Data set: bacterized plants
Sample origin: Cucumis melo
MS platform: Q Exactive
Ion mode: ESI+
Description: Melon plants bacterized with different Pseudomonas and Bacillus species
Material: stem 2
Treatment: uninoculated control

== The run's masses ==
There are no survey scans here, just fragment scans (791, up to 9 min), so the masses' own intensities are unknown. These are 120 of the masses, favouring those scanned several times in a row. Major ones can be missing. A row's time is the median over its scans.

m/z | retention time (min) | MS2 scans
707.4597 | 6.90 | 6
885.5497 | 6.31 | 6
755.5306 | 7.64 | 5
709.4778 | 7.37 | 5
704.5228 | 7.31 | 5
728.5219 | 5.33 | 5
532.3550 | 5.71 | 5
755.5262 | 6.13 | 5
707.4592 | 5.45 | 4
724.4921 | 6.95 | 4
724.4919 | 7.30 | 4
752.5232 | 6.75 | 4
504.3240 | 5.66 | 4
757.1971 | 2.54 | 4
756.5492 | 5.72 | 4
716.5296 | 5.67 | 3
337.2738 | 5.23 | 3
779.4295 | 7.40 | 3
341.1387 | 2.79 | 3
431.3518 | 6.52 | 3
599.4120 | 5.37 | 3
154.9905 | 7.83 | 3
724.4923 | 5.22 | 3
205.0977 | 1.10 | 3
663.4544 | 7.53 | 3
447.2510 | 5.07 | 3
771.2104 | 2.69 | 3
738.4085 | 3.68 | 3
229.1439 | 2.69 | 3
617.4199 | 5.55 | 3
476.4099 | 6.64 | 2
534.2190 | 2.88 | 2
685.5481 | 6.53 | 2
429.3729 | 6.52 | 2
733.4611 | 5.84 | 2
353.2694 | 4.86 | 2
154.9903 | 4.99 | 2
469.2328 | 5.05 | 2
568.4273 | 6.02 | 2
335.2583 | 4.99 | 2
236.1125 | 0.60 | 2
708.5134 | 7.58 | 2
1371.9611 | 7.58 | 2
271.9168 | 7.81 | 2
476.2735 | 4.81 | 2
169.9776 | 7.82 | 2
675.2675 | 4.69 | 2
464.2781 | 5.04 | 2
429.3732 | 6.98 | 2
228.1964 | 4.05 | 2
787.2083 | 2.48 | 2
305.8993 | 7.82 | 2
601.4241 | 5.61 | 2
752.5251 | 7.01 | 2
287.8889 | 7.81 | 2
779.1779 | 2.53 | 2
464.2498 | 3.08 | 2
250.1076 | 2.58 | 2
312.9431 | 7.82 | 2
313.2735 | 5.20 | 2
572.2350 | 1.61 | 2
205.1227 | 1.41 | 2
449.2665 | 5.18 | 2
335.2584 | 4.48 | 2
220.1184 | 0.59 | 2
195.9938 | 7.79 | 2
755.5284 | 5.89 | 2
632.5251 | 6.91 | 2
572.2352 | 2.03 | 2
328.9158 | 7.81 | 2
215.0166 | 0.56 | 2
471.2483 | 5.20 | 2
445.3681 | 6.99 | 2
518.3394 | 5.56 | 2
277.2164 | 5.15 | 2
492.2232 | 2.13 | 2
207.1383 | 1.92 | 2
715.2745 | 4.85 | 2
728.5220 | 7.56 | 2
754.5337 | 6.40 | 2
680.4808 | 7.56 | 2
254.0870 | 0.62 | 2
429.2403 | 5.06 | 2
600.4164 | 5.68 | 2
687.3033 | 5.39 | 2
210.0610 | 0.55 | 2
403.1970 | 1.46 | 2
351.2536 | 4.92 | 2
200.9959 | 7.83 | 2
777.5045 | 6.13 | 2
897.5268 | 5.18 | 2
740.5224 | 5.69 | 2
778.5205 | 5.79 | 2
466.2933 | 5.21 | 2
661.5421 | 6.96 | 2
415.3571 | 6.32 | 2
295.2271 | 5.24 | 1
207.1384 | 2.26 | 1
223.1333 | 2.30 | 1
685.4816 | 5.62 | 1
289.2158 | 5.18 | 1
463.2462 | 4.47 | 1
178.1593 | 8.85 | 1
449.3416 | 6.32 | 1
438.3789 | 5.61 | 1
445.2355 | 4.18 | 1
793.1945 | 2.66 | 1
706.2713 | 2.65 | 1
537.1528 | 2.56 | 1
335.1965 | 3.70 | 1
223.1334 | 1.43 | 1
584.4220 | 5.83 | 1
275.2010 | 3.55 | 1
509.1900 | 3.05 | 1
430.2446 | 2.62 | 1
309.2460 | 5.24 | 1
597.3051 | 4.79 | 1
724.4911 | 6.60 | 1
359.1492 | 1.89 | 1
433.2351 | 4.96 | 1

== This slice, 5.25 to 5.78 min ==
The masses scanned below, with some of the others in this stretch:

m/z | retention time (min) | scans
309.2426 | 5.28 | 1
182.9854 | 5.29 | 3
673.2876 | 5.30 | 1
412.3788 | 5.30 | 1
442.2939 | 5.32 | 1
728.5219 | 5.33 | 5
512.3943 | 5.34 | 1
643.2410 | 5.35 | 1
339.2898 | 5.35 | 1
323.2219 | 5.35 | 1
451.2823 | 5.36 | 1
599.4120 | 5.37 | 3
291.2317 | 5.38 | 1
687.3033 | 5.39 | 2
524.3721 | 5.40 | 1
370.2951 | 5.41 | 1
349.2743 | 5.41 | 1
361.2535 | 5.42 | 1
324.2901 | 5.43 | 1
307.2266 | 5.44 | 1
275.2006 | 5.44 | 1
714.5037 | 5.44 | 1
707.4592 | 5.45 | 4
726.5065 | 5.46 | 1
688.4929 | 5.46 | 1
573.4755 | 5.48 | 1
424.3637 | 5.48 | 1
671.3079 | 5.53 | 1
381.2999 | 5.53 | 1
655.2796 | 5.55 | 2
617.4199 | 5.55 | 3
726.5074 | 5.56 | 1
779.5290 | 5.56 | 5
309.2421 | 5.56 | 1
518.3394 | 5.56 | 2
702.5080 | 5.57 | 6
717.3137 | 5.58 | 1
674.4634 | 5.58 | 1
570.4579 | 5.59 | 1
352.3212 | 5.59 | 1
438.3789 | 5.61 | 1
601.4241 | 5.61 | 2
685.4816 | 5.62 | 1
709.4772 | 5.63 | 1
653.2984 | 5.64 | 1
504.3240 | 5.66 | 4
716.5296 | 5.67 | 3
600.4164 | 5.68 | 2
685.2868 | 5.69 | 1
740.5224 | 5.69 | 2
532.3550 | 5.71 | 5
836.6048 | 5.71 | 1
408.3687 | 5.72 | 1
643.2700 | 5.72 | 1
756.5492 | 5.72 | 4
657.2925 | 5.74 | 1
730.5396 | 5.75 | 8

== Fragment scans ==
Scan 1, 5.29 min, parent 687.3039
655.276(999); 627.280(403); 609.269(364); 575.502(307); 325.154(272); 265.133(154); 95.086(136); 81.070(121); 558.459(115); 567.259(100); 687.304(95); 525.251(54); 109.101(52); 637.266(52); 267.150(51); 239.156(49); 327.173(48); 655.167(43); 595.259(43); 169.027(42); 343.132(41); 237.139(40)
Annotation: C37H43N4O9+; most likely C37H42N4O9 as [M+H]+. No structure assigned. Estimated probability 0.78.
Assigned peaks:
81.070 = C6H9+
95.086 = C7H11+
109.101 = C8H13+
237.139 = C16H17N2+
265.133 = C17H17N2O+
267.150 = C17H19N2O+
325.154 = C19H21N2O3+
609.269 = C35H37N4O6+ loss of C2H6O3
627.280 = C35H39N4O7+ loss of C2H4O2
637.266 = C36H37N4O7+
655.276 = C36H39N4O8+ loss of CH4O
687.304 = C37H43N4O9+ (precursor)

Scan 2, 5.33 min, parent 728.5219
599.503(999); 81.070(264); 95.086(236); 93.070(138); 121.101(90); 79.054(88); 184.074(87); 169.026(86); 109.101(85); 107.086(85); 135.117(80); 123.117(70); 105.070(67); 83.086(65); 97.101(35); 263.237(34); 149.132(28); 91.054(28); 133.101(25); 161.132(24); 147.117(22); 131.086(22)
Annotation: Tentative composition C40H75NO8P+. Estimated probability 0.85. Class: Glycerophospholipids.
Assigned peaks:
79.054 = C6H7+
81.070 = C6H9+
83.086 = C6H11+
93.070 = C7H9+
95.086 = C7H11+
105.070 = C8H9+
107.086 = C8H11+
109.101 = C8H13+
121.101 = C9H13+
123.117 = C9H15+
135.117 = C10H15+
169.026 = C4H10O5P+
184.074 = C5H15NO4P+
599.503 = C39H67O4+

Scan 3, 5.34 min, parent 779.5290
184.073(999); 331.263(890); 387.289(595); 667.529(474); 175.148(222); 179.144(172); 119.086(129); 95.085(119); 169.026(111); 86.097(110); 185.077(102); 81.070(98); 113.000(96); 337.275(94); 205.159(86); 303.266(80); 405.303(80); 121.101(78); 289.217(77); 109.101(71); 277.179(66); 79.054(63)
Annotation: Small ions: 121.101 C9H13+, 119.086 C9H11+, 109.101 C8H13+, 95.085 C7H11+, 86.097 C5H12N+, 81.070 C6H9+, 79.054 C6H7+. No formula scored well. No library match.

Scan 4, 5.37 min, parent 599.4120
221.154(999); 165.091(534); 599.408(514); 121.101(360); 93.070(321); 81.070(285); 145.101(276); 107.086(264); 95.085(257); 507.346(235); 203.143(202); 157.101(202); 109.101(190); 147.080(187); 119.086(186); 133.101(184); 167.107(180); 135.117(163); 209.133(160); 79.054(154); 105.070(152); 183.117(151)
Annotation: Tentative composition C40H55O4+. Estimated probability 0.72.
Assigned peaks:
79.054 = C6H7+
81.070 = C6H9+
93.070 = C7H9+
95.085 = C7H11+
105.070 = C8H9+
107.086 = C8H11+
109.101 = C8H13+
119.086 = C9H11+
121.101 = C9H13+
133.101 = C10H13+
135.117 = C10H15+
145.101 = C11H13+
147.080 = C10H11O+
157.101 = C12H13+
165.091 = C10H13O2+
167.107 = C10H15O2+
183.117 = C14H15+
203.143 = C14H19O+
209.133 = C16H17+
221.154 = C14H21O2+
507.346 = C33H47O4+ loss of C7H8
599.408 = C40H55O4+ (precursor)

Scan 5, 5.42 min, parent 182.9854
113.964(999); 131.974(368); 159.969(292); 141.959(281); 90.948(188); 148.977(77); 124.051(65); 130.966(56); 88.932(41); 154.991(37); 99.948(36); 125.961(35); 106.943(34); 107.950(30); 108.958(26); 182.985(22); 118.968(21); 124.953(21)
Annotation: Reads as inorganic or metal-containing ion. Estimated probability 0.80.

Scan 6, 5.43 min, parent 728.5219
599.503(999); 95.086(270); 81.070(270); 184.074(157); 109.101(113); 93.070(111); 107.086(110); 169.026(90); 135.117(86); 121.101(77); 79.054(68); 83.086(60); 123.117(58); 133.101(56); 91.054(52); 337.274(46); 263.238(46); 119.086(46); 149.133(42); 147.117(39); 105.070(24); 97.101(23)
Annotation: Tentative composition C40H75NO8P+. Estimated probability 0.85. Class: Glycerophospholipids.
Assigned peaks:
79.054 = C6H7+
81.070 = C6H9+
83.086 = C6H11+
91.054 = C7H7+
93.070 = C7H9+
95.086 = C7H11+
107.086 = C8H11+
109.101 = C8H13+
119.086 = C9H11+
121.101 = C9H13+
123.117 = C9H15+
133.101 = C10H13+
135.117 = C10H15+
149.133 = C11H17+
169.026 = C4H10O5P+
184.074 = C5H15NO4P+
263.238 = C18H31O+
337.274 = C21H37O3+
599.503 = C39H67O4+

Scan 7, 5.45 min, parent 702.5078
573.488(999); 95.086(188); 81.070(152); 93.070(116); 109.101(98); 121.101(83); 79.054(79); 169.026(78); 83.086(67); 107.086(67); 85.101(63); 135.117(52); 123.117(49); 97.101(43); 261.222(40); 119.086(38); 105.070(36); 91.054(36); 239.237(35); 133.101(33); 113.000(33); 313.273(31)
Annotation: Ion formula C38H73NO8P+; adduct and structure open. Estimated probability 0.99. Class: Glycerophospholipids.
Assigned peaks:
79.054 = C6H7+
81.070 = C6H9+
83.086 = C6H11+
85.101 = C6H13+
93.070 = C7H9+
95.086 = C7H11+
97.101 = C7H13+
107.086 = C8H11+
109.101 = C8H13+
121.101 = C9H13+
123.117 = C9H15+
135.117 = C10H15+
169.026 = C4H10O5P+
261.222 = C18H29O+
573.488 = C37H65O4+

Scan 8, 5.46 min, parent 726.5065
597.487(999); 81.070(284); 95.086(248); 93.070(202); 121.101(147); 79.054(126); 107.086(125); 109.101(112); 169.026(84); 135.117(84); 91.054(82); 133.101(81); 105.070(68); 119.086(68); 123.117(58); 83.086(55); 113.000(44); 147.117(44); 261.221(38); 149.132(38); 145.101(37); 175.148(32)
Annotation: [M+NH4]+ of C40H69O8P; a weak lead is CCC=CCC=CCC=CCCCCCCCC(=O)OC(COC(=O)CCCCCCCC=CCC=CCCCCC)COP(=O)(O)OC or something close to it. Estimated probability 0.66.
Assigned peaks:
79.054 = C6H7+
81.070 = C6H9+
83.086 = C6H11+
91.054 = C7H7+
93.070 = C7H9+
95.086 = C7H11+
105.070 = C8H9+
107.086 = C8H11+
109.101 = C8H13+
113.000 = CH6O4P+
119.086 = C9H11+
121.101 = C9H13+
123.117 = C9H15+
133.101 = C10H13+
135.117 = C10H15+
147.117 = C11H15+
169.026 = C4H10O5P+

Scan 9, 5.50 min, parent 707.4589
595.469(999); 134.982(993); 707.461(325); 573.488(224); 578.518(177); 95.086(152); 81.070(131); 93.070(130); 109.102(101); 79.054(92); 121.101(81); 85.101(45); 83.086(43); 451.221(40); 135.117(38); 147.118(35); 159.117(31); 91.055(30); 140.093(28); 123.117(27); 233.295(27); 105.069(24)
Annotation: C38H69NaO8P+; most likely C38H69O8P as [M+Na]+. No structure assigned. Estimated probability 0.94. Class: Glycerophospholipids.
Assigned peaks:
79.054 = C6H7+
81.070 = C6H9+
83.086 = C6H11+
85.101 = C6H13+
93.070 = C7H9+
95.086 = C7H11+
109.102 = C8H13+
121.101 = C9H13+
134.982 = CH5NaO4P+
573.488 = C37H65O4+ loss of CH4NaO4P
707.461 = C38H69NaO8P+ (precursor)

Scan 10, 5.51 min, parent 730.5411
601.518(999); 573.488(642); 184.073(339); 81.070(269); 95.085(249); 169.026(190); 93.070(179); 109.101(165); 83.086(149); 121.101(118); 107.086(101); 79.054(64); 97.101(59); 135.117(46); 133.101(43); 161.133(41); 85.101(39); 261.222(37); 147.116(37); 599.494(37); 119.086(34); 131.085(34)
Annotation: C40H77NO8P+; most likely C40H76NO8P as [M+H]+. No structure assigned. Estimated probability 0.89. Class: Glycerophospholipids.
Ranked candidates for C40H73O8P [M+NH4]+:
19% CCC=CCC=CCC=CCCCCCCCC(=O)OC(COC(=O)CCCCCCCCCCCCCCCCC)COP(=O)(O)OC
81% something else
Assigned peaks:
79.054 = C6H7+
81.070 = C6H9+
83.086 = C6H11+
93.070 = C7H9+
95.085 = C7H11+
97.101 = C7H13+
107.086 = C8H11+
109.101 = C8H13+
121.101 = C9H13+
133.101 = C10H13+
135.117 = C10H15+
161.133 = C12H17+
169.026 = C4H10O5P+
184.073 = C5H15NO4P+
573.488 = C37H65O4+
601.518 = C39H69O4+

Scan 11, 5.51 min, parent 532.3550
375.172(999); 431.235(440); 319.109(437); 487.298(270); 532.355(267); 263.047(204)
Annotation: Tentative composition C31H48NO6+. What was isolated is the M+2 isotope of that ion.

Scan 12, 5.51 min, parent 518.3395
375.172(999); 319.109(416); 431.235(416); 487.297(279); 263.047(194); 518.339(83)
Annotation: Mass differences fit CH5N to 487.297. Tentative formulas, best first: C30H49NO4P+, score 0.33. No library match.

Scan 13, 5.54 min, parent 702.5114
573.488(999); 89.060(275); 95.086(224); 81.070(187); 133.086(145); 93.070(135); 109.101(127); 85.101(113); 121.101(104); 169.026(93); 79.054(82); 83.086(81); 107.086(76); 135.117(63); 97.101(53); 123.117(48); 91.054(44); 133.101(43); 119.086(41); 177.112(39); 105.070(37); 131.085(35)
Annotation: [M+NH4]+ of C38H69O8P; a weak lead is CCC=CCC=CCC=CCCCCCCCC(=O)OC(COC(=O)CCCCCCCCCCCCCCC)COP(=O)(O)OC or something close to it. Estimated probability 0.61. Class: Glycerophospholipids.
Assigned peaks:
79.054 = C6H7+
81.070 = C6H9+
83.086 = C6H11+
85.101 = C6H13+
91.054 = C7H7+
93.070 = C7H9+
95.086 = C7H11+
97.101 = C7H13+
107.086 = C8H11+
109.101 = C8H13+
119.086 = C9H11+
121.101 = C9H13+
123.117 = C9H15+
133.101 = C10H13+
135.117 = C10H15+
169.026 = C4H10O5P+
573.488 = C37H65O4+

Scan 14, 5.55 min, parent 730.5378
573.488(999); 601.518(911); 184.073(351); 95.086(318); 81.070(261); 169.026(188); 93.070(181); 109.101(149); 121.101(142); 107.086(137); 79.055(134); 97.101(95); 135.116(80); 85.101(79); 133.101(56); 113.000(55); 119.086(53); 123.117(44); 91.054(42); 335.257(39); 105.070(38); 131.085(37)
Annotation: Ion formula C40H77NO8P+; adduct and structure open. Estimated probability 0.95. Class: Glycerophospholipids.
Assigned peaks:
79.055 = C6H7+
81.070 = C6H9+
85.101 = C6H13+
91.054 = C7H7+
93.070 = C7H9+
95.086 = C7H11+
97.101 = C7H13+
107.086 = C8H11+
109.101 = C8H13+
113.000 = CH6O4P+
119.086 = C9H11+
121.101 = C9H13+
123.117 = C9H15+
133.101 = C10H13+
135.116 = C10H15+
169.026 = C4H10O5P+
184.073 = C5H15NO4P+
573.488 = C37H65O4+
601.518 = C39H69O4+

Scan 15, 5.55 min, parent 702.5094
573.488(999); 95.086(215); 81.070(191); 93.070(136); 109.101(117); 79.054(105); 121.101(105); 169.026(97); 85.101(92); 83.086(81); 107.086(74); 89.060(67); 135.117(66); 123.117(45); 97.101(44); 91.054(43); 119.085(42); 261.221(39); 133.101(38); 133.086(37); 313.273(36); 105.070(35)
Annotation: Ion formula C38H73NO8P+; adduct and structure open. Estimated probability 0.99. Class: Glycerophospholipids.
Assigned peaks:
79.054 = C6H7+
81.070 = C6H9+
83.086 = C6H11+
85.101 = C6H13+
91.054 = C7H7+
93.070 = C7H9+
95.086 = C7H11+
97.101 = C7H13+
107.086 = C8H11+
109.101 = C8H13+
119.085 = C9H11+
121.101 = C9H13+
123.117 = C9H15+
135.117 = C10H15+
169.026 = C4H10O5P+
573.488 = C37H65O4+

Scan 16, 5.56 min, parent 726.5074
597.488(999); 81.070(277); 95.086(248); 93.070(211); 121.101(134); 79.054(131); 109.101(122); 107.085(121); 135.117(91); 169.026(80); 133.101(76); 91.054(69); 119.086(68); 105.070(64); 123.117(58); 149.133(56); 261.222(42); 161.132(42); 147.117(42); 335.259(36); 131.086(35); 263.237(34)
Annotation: [M+NH4]+ of C40H69O8P; a weak lead is CCC=CCC=CCC=CCCCCCCCC(=O)OC(COC(=O)CCCCCCCC=CCC=CCCCCC)COP(=O)(O)OC or something close to it. Estimated probability 0.66. Class: Glycerophospholipids.
Assigned peaks:
79.054 = C6H7+
81.070 = C6H9+
91.054 = C7H7+
93.070 = C7H9+
95.086 = C7H11+
105.070 = C8H9+
107.085 = C8H11+
109.101 = C8H13+
119.086 = C9H11+
121.101 = C9H13+
123.117 = C9H15+
133.101 = C10H13+
135.117 = C10H15+
147.117 = C11H15+
149.133 = C11H17+
161.132 = C12H17+
169.026 = C4H10O5P+
261.222 = C18H29O+

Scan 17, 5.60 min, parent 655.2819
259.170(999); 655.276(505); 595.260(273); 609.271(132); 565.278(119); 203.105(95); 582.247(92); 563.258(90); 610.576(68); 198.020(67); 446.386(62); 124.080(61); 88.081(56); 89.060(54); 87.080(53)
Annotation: Mass differences fit C2H4O2 to 595.260. Small ions: 89.060 C4H9O2+, 87.080 C5H11O+. No formula scored well. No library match.

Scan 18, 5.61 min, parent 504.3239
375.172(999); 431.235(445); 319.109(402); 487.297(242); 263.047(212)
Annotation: [M+NH4]+ of C29H43O4P; best candidate, uncertain: CC(C)(C)c1cc2c(c(C(C)(C)C)c1)OP(=O)(O)Oc1c(cc(C(C)(C)C)cc1C(C)(C)C)C2. Estimated probability 0.63.
Ranked candidates for C29H43O4P [M+NH4]+:
63% CC(C)(C)c1cc2c(c(C(C)(C)C)c1)OP(=O)(O)Oc1c(cc(C(C)(C)C)cc1C(C)(C)C)C2
37% something else
Assigned peaks:
263.047 = C13H12O4P+
319.109 = C17H20O4P+ loss of C12H27N
375.172 = C21H28O4P+ loss of C8H19N
431.235 = C25H36O4P+ loss of C4H11N
487.297 = C29H44O4P+ loss of NH3

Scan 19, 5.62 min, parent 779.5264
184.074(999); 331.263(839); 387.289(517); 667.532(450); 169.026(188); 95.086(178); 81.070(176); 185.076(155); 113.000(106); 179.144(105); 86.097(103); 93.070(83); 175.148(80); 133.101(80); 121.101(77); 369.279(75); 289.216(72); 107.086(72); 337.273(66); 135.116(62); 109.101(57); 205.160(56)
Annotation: Small ions: 135.116 C10H15+, 133.101 C10H13+, 121.101 C9H13+, 109.101 C8H13+, 107.086 C8H11+, 95.086 C7H11+, 93.070 C7H9+, 86.097 C5H12N+, 81.070 C6H9+. No formula scored well. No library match.

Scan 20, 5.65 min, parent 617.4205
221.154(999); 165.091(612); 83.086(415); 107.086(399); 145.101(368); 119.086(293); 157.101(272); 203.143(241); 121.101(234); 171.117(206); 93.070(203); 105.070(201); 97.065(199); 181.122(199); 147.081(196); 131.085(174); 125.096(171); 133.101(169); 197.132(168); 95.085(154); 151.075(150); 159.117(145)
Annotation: C40H57O5+; most likely C40H56O5 as [M+H]+. No structure assigned. Estimated probability 0.88.
Assigned peaks:
83.086 = C6H11+
93.070 = C7H9+
95.085 = C7H11+
97.065 = C6H9O+
105.070 = C8H9+
107.086 = C8H11+
119.086 = C9H11+
121.101 = C9H13+
125.096 = C8H13O+
131.085 = C10H11+
133.101 = C10H13+
145.101 = C11H13+
147.081 = C10H11O+
151.075 = C9H11O2+
157.101 = C12H13+
159.117 = C12H15+
165.091 = C10H13O2+
171.117 = C13H15+
181.122 = C11H17O2+
197.132 = C15H17+
203.143 = C14H19O+
221.154 = C14H21O2+

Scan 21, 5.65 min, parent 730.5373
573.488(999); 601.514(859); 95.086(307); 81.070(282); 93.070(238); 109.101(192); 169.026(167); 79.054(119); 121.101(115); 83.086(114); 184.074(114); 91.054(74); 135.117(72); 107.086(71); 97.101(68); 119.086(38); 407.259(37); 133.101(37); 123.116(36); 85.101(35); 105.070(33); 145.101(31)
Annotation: C40H77NO8P+; most likely C40H73O8P as [M+NH4]+. No structure assigned. Estimated probability 0.95.
Ranked candidates for C40H73O8P [M+NH4]+:
10% CCC=CCC=CCC=CCCCCCCCCCC(=O)OC(COC(=O)CCCCCCCCCCCCCCC)COP(=O)(O)OC
5% CCC=CCC=CCC=CCCCCCCCC(=O)OC(COC(=O)CCCCCCCCCCCCCCC)COP(=O)(O)OCCC (in silico)
4% CCC=CCC=CCC=CCCCCCCCC(=O)OC(COC(=O)CCCCCCCCCCCCCCCCC)COP(=O)(O)OC
81% something else
Assigned peaks:
79.054 = C6H7+
81.070 = C6H9+
83.086 = C6H11+
91.054 = C7H7+
93.070 = C7H9+
95.086 = C7H11+
97.101 = C7H13+
107.086 = C8H11+
109.101 = C8H13+
121.101 = C9H13+
135.117 = C10H15+
169.026 = C4H10O5P+
184.074 = C5H15NO4P+
573.488 = C37H65O4+

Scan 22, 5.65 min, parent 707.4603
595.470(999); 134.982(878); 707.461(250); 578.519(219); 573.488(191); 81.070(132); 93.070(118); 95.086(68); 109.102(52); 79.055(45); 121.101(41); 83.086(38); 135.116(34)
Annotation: C38H69NaO8P+; most likely C38H69O8P as [M+Na]+. No structure assigned. Estimated probability 0.94. Class: Glycerophospholipids.
Assigned peaks:
79.055 = C6H7+
81.070 = C6H9+
93.070 = C7H9+
95.086 = C7H11+
109.102 = C8H13+
121.101 = C9H13+
134.982 = CH5NaO4P+
573.488 = C37H65O4+ loss of CH4NaO4P
707.461 = C38H69NaO8P+ (precursor)

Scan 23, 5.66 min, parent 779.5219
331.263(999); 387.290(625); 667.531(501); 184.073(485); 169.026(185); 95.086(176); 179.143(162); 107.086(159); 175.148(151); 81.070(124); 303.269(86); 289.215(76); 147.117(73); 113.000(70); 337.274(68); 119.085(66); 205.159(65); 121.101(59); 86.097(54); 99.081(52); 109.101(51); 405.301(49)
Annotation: Small ions: 147.117 C11H15+, 121.101 C9H13+, 119.085 C9H11+, 109.101 C8H13+, 107.086 C8H11+, 99.081 C6H11O+, 95.086 C7H11+, 86.097 C5H12N+, 81.070 C6H9+. No formula scored well. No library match.

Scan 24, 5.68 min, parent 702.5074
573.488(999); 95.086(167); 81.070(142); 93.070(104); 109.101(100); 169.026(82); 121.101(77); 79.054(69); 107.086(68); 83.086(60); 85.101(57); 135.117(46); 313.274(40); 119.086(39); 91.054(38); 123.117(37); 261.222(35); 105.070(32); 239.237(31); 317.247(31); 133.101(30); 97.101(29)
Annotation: Ion formula C38H73NO8P+; adduct and structure open. Estimated probability 0.99. Class: Glycerophospholipids.
Assigned peaks:
79.054 = C6H7+
81.070 = C6H9+
83.086 = C6H11+
85.101 = C6H13+
93.070 = C7H9+
95.086 = C7H11+
107.086 = C8H11+
109.101 = C8H13+
121.101 = C9H13+
135.117 = C10H15+
169.026 = C4H10O5P+
313.274 = C19H37O3+
573.488 = C37H65O4+

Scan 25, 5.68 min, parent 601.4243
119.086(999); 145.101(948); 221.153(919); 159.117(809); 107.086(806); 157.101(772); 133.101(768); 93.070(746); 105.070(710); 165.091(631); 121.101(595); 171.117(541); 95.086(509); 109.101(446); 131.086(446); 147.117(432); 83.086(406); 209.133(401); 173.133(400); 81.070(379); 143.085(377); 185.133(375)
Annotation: Ion formula C40H57O4+; adduct and structure open. Estimated probability 0.99. Class: Prenol lipids.
Assigned peaks:
81.070 = C6H9+
83.086 = C6H11+
93.070 = C7H9+
95.086 = C7H11+
105.070 = C8H9+
107.086 = C8H11+
109.101 = C8H13+
119.086 = C9H11+
121.101 = C9H13+
131.086 = C10H11+
133.101 = C10H13+
143.085 = C11H11+
145.101 = C11H13+
147.117 = C11H15+
157.101 = C12H13+
159.117 = C12H15+
165.091 = C10H13O2+
171.117 = C13H15+
173.133 = C13H17+
185.133 = C14H17+
209.133 = C16H17+
221.153 = C14H21O2+

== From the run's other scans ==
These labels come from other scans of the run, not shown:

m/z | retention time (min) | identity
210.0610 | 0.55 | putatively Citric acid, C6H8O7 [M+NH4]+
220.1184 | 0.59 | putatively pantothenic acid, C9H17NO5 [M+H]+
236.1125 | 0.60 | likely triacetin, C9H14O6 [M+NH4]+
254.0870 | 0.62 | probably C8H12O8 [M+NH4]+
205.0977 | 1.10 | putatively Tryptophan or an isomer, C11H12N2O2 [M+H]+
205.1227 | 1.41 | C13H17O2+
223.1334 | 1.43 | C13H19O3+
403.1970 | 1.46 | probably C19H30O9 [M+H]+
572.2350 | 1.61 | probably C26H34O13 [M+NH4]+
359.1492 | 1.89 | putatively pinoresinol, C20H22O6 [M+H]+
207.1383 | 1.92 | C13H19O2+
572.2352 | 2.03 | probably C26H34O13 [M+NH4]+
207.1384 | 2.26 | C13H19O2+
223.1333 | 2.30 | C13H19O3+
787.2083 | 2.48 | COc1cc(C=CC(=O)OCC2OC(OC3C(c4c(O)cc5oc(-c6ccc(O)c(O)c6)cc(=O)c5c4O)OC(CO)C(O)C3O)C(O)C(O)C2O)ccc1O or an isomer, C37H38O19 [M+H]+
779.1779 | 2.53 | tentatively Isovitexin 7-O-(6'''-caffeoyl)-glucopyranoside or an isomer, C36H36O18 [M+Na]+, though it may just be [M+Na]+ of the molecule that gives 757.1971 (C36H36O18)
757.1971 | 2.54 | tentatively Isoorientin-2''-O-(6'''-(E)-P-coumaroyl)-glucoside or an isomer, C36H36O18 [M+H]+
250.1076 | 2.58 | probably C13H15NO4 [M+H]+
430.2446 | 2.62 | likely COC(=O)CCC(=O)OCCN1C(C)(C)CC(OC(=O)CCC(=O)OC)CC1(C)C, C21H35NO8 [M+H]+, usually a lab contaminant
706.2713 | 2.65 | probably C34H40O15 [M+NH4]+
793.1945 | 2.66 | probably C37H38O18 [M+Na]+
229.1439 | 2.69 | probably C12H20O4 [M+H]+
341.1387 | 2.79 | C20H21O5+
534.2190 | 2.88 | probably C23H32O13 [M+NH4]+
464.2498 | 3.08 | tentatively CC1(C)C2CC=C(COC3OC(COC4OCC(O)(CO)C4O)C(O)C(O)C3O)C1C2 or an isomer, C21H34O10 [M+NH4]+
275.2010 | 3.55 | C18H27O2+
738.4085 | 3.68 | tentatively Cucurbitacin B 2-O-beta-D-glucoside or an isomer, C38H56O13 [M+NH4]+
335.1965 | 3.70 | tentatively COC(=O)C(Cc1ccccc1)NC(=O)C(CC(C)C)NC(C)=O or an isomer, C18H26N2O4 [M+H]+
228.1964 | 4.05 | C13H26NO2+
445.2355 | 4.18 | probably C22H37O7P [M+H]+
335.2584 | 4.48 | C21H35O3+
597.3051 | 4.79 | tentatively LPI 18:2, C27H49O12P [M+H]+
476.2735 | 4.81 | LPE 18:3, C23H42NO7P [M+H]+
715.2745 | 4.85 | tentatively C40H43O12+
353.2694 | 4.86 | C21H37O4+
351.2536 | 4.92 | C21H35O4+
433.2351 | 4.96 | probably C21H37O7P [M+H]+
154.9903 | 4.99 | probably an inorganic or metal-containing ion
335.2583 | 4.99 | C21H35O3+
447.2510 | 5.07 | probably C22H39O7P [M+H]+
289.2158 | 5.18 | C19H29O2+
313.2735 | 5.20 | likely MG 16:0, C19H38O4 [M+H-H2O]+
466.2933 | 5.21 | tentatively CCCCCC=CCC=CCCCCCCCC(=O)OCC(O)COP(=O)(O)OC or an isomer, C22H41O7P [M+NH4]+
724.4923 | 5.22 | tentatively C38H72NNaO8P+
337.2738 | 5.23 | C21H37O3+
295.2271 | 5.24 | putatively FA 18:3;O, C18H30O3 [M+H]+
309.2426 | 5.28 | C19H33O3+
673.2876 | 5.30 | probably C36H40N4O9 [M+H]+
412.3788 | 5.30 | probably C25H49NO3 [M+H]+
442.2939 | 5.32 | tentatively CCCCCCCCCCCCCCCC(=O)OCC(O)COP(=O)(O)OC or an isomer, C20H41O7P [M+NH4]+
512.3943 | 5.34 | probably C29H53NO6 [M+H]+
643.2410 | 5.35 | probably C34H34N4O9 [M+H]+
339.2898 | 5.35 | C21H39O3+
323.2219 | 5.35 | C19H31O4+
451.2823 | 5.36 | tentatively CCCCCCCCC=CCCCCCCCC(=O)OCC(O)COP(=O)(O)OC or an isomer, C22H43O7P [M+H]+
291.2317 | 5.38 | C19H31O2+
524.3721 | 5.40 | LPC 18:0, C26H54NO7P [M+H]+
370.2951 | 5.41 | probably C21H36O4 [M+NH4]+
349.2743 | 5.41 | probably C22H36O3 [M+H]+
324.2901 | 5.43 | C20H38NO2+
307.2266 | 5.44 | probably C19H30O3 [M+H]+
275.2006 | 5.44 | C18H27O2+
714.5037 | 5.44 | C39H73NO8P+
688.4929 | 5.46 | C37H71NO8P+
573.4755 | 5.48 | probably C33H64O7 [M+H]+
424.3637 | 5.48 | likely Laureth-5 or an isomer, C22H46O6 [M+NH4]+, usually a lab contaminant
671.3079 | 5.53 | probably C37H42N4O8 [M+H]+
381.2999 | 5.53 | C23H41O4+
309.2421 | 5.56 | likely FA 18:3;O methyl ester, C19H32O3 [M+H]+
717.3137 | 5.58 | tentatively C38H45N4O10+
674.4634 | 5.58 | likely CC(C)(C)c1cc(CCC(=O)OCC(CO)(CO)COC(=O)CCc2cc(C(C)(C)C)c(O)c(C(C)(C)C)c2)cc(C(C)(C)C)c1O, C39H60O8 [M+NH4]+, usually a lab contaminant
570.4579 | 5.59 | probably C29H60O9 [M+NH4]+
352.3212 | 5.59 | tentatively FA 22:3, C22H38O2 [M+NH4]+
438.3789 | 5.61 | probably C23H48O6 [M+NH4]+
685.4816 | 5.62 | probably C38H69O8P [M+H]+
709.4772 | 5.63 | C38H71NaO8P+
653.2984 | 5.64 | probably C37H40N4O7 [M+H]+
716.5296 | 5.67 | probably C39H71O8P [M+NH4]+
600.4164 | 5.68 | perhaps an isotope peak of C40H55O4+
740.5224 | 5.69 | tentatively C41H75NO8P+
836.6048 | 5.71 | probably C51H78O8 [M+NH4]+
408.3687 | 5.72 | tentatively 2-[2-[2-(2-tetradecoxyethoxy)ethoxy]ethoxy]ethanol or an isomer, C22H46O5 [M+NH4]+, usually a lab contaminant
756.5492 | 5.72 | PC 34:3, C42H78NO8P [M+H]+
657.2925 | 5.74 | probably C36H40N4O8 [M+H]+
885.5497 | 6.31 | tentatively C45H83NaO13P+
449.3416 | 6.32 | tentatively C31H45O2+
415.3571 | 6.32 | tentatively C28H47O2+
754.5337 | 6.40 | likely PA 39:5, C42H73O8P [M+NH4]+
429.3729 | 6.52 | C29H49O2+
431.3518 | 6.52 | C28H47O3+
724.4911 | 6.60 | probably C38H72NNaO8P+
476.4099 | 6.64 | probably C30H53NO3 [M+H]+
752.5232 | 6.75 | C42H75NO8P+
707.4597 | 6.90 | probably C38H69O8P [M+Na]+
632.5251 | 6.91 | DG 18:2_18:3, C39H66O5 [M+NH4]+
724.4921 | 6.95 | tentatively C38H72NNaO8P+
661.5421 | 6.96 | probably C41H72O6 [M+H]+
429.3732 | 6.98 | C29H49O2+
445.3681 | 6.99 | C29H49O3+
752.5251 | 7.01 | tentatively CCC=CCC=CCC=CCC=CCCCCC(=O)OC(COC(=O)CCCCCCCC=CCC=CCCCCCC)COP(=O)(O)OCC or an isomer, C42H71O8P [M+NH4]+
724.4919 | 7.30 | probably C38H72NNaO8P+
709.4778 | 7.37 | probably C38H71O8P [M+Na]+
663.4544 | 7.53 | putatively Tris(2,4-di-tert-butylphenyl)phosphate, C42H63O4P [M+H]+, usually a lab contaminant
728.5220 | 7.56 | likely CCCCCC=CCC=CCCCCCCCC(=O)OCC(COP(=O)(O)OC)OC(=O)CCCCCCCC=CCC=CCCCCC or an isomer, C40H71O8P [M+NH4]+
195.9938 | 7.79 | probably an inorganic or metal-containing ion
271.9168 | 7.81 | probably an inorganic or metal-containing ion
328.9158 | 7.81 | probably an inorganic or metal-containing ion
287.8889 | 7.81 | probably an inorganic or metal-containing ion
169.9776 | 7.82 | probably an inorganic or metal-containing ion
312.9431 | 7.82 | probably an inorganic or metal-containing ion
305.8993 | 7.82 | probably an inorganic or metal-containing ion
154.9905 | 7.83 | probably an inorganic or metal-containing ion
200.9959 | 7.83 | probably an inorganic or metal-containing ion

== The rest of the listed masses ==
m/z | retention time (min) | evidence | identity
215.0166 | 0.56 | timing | probably [M+Na]+ of the molecule that gives 210.0610 (putatively Citric acid)
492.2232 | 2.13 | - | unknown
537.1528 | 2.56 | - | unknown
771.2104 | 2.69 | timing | probably [M+H]+ of the molecule that gives 793.1945 (C37H38O18)
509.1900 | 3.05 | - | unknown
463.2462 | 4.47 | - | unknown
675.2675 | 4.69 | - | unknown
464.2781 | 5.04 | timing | probably [M+NH4]+ of the molecule that gives 447.2510 (C22H39O7P)
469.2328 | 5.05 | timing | probably [M+Na]+ of the molecule that gives 447.2510 (C22H39O7P)
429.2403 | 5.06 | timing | probably [M+H-H2O]+ of the molecule that gives 447.2510 (C22H39O7P)
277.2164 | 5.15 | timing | probably [M+H-H2O]+ of the molecule that gives 295.2271 (putatively FA 18:3;O)
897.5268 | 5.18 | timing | probably [2M+H]+ of the molecule that gives 466.2933 (tentatively CCCCCC=CCC=CCCCCCCCC(=O)OCC(O)COP(=O)(O)OC or an isomer)
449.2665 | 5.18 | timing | probably [M+H]+ of the molecule that gives 466.2933 (tentatively CCCCCC=CCC=CCCCCCCCC(=O)OCC(O)COP(=O)(O)OC or an isomer)
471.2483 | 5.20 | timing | probably [M+Na]+ of the molecule that gives 466.2933 (tentatively CCCCCC=CCC=CCCCCCCCC(=O)OCC(O)COP(=O)(O)OC or an isomer)
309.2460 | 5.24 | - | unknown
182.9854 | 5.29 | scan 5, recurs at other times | probably an inorganic or metal-containing ion (perhaps background, or a peak's tail)
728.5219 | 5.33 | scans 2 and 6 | tentatively C40H75NO8P+
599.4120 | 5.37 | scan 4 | tentatively C40H55O4+
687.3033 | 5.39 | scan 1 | probably C37H42N4O9 [M+H]+
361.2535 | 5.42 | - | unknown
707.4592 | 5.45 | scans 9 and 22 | probably C38H69O8P [M+Na]+
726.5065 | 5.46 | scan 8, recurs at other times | tentatively CCC=CCC=CCC=CCCCCCCCC(=O)OC(COC(=O)CCCCCCCC=CCC=CCCCCC)COP(=O)(O)OC or an isomer, C40H69O8P [M+NH4]+ (perhaps background, or a peak's tail)
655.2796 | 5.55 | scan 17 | unknown
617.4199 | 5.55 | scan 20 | probably C40H56O5 [M+H]+
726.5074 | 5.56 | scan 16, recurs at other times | tentatively CCC=CCC=CCC=CCCCCCCCC(=O)OC(COC(=O)CCCCCCCC=CCC=CCCCCC)COP(=O)(O)OC or an isomer, C40H69O8P [M+NH4]+ (perhaps background, or a peak's tail)
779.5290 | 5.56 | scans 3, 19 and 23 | unknown
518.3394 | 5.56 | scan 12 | unknown
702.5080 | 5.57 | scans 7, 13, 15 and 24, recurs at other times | tentatively CCC=CCC=CCC=CCCCCCCCC(=O)OC(COC(=O)CCCCCCCCCCCCCCC)COP(=O)(O)OC or an isomer, C38H69O8P [M+NH4]+ (perhaps background, or a peak's tail)
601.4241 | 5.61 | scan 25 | C40H57O4+
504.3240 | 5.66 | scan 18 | tentatively CC(C)(C)c1cc2c(c(C(C)(C)C)c1)OP(=O)(O)Oc1c(cc(C(C)(C)C)cc1C(C)(C)C)C2, C29H43O4P [M+NH4]+, usually a lab contaminant
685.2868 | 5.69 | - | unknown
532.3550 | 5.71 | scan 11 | perhaps an isotope peak of C31H48NO6+
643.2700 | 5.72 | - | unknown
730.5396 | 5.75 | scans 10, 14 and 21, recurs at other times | probably C40H76NO8P [M+H]+ (perhaps background, or a peak's tail)
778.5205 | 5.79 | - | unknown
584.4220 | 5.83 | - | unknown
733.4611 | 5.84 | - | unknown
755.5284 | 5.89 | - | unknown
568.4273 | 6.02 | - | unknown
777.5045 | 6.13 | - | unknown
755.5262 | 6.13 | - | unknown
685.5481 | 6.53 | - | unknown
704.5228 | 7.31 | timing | probably [M+NH4]+ of the molecule that gives 709.4778 (C38H71O8P)
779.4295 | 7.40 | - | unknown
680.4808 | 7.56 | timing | probably [M+NH4]+ of the molecule that gives 663.4544 (putatively Tris(2,4-di-tert-butylphenyl)phosphate), usually a lab contaminant
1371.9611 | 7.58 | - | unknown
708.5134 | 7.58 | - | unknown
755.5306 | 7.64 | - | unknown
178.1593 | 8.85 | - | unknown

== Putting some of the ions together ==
- At 0.55 min, 2 masses probably come from one molecule, putatively Citric acid (C6H8O7): 210.0610 [M+NH4]+ and 215.0166 [M+Na]+.
- At 2.66 min, 2 masses probably come from one molecule, C37H38O18: 793.1945 [M+Na]+ and 771.2104 [M+H]+.
- At 5.07 min, 4 masses probably come from one molecule, C22H39O7P: 447.2510 [M+H]+, 469.2328 [M+Na]+, 464.2781 [M+NH4]+ and 429.2403 [M+H-H2O]+.
- At 5.21 min, 4 masses probably come from one molecule, tentatively CCCCCC=CCC=CCCCCCCCC(=O)OCC(O)COP(=O)(O)OC or an isomer (C22H41O7P): 466.2933 [M+NH4]+, 449.2665 [M+H]+, 471.2483 [M+Na]+ and 897.5268 [2M+H]+.
- At 5.24 min, 2 masses probably come from one molecule, putatively FA 18:3;O (C18H30O3): 295.2271 [M+H]+ and 277.2164 [M+H-H2O]+.
- At 7.37 min, 2 masses probably come from one molecule, C38H71O8P: 709.4778 [M+Na]+ and 704.5228 [M+NH4]+.
- At 7.53 min, 2 masses probably come from one molecule, putatively Tris(2,4-di-tert-butylphenyl)phosphate (C42H63O4P), usually a lab contaminant: 663.4544 [M+H]+ and 680.4808 [M+NH4]+.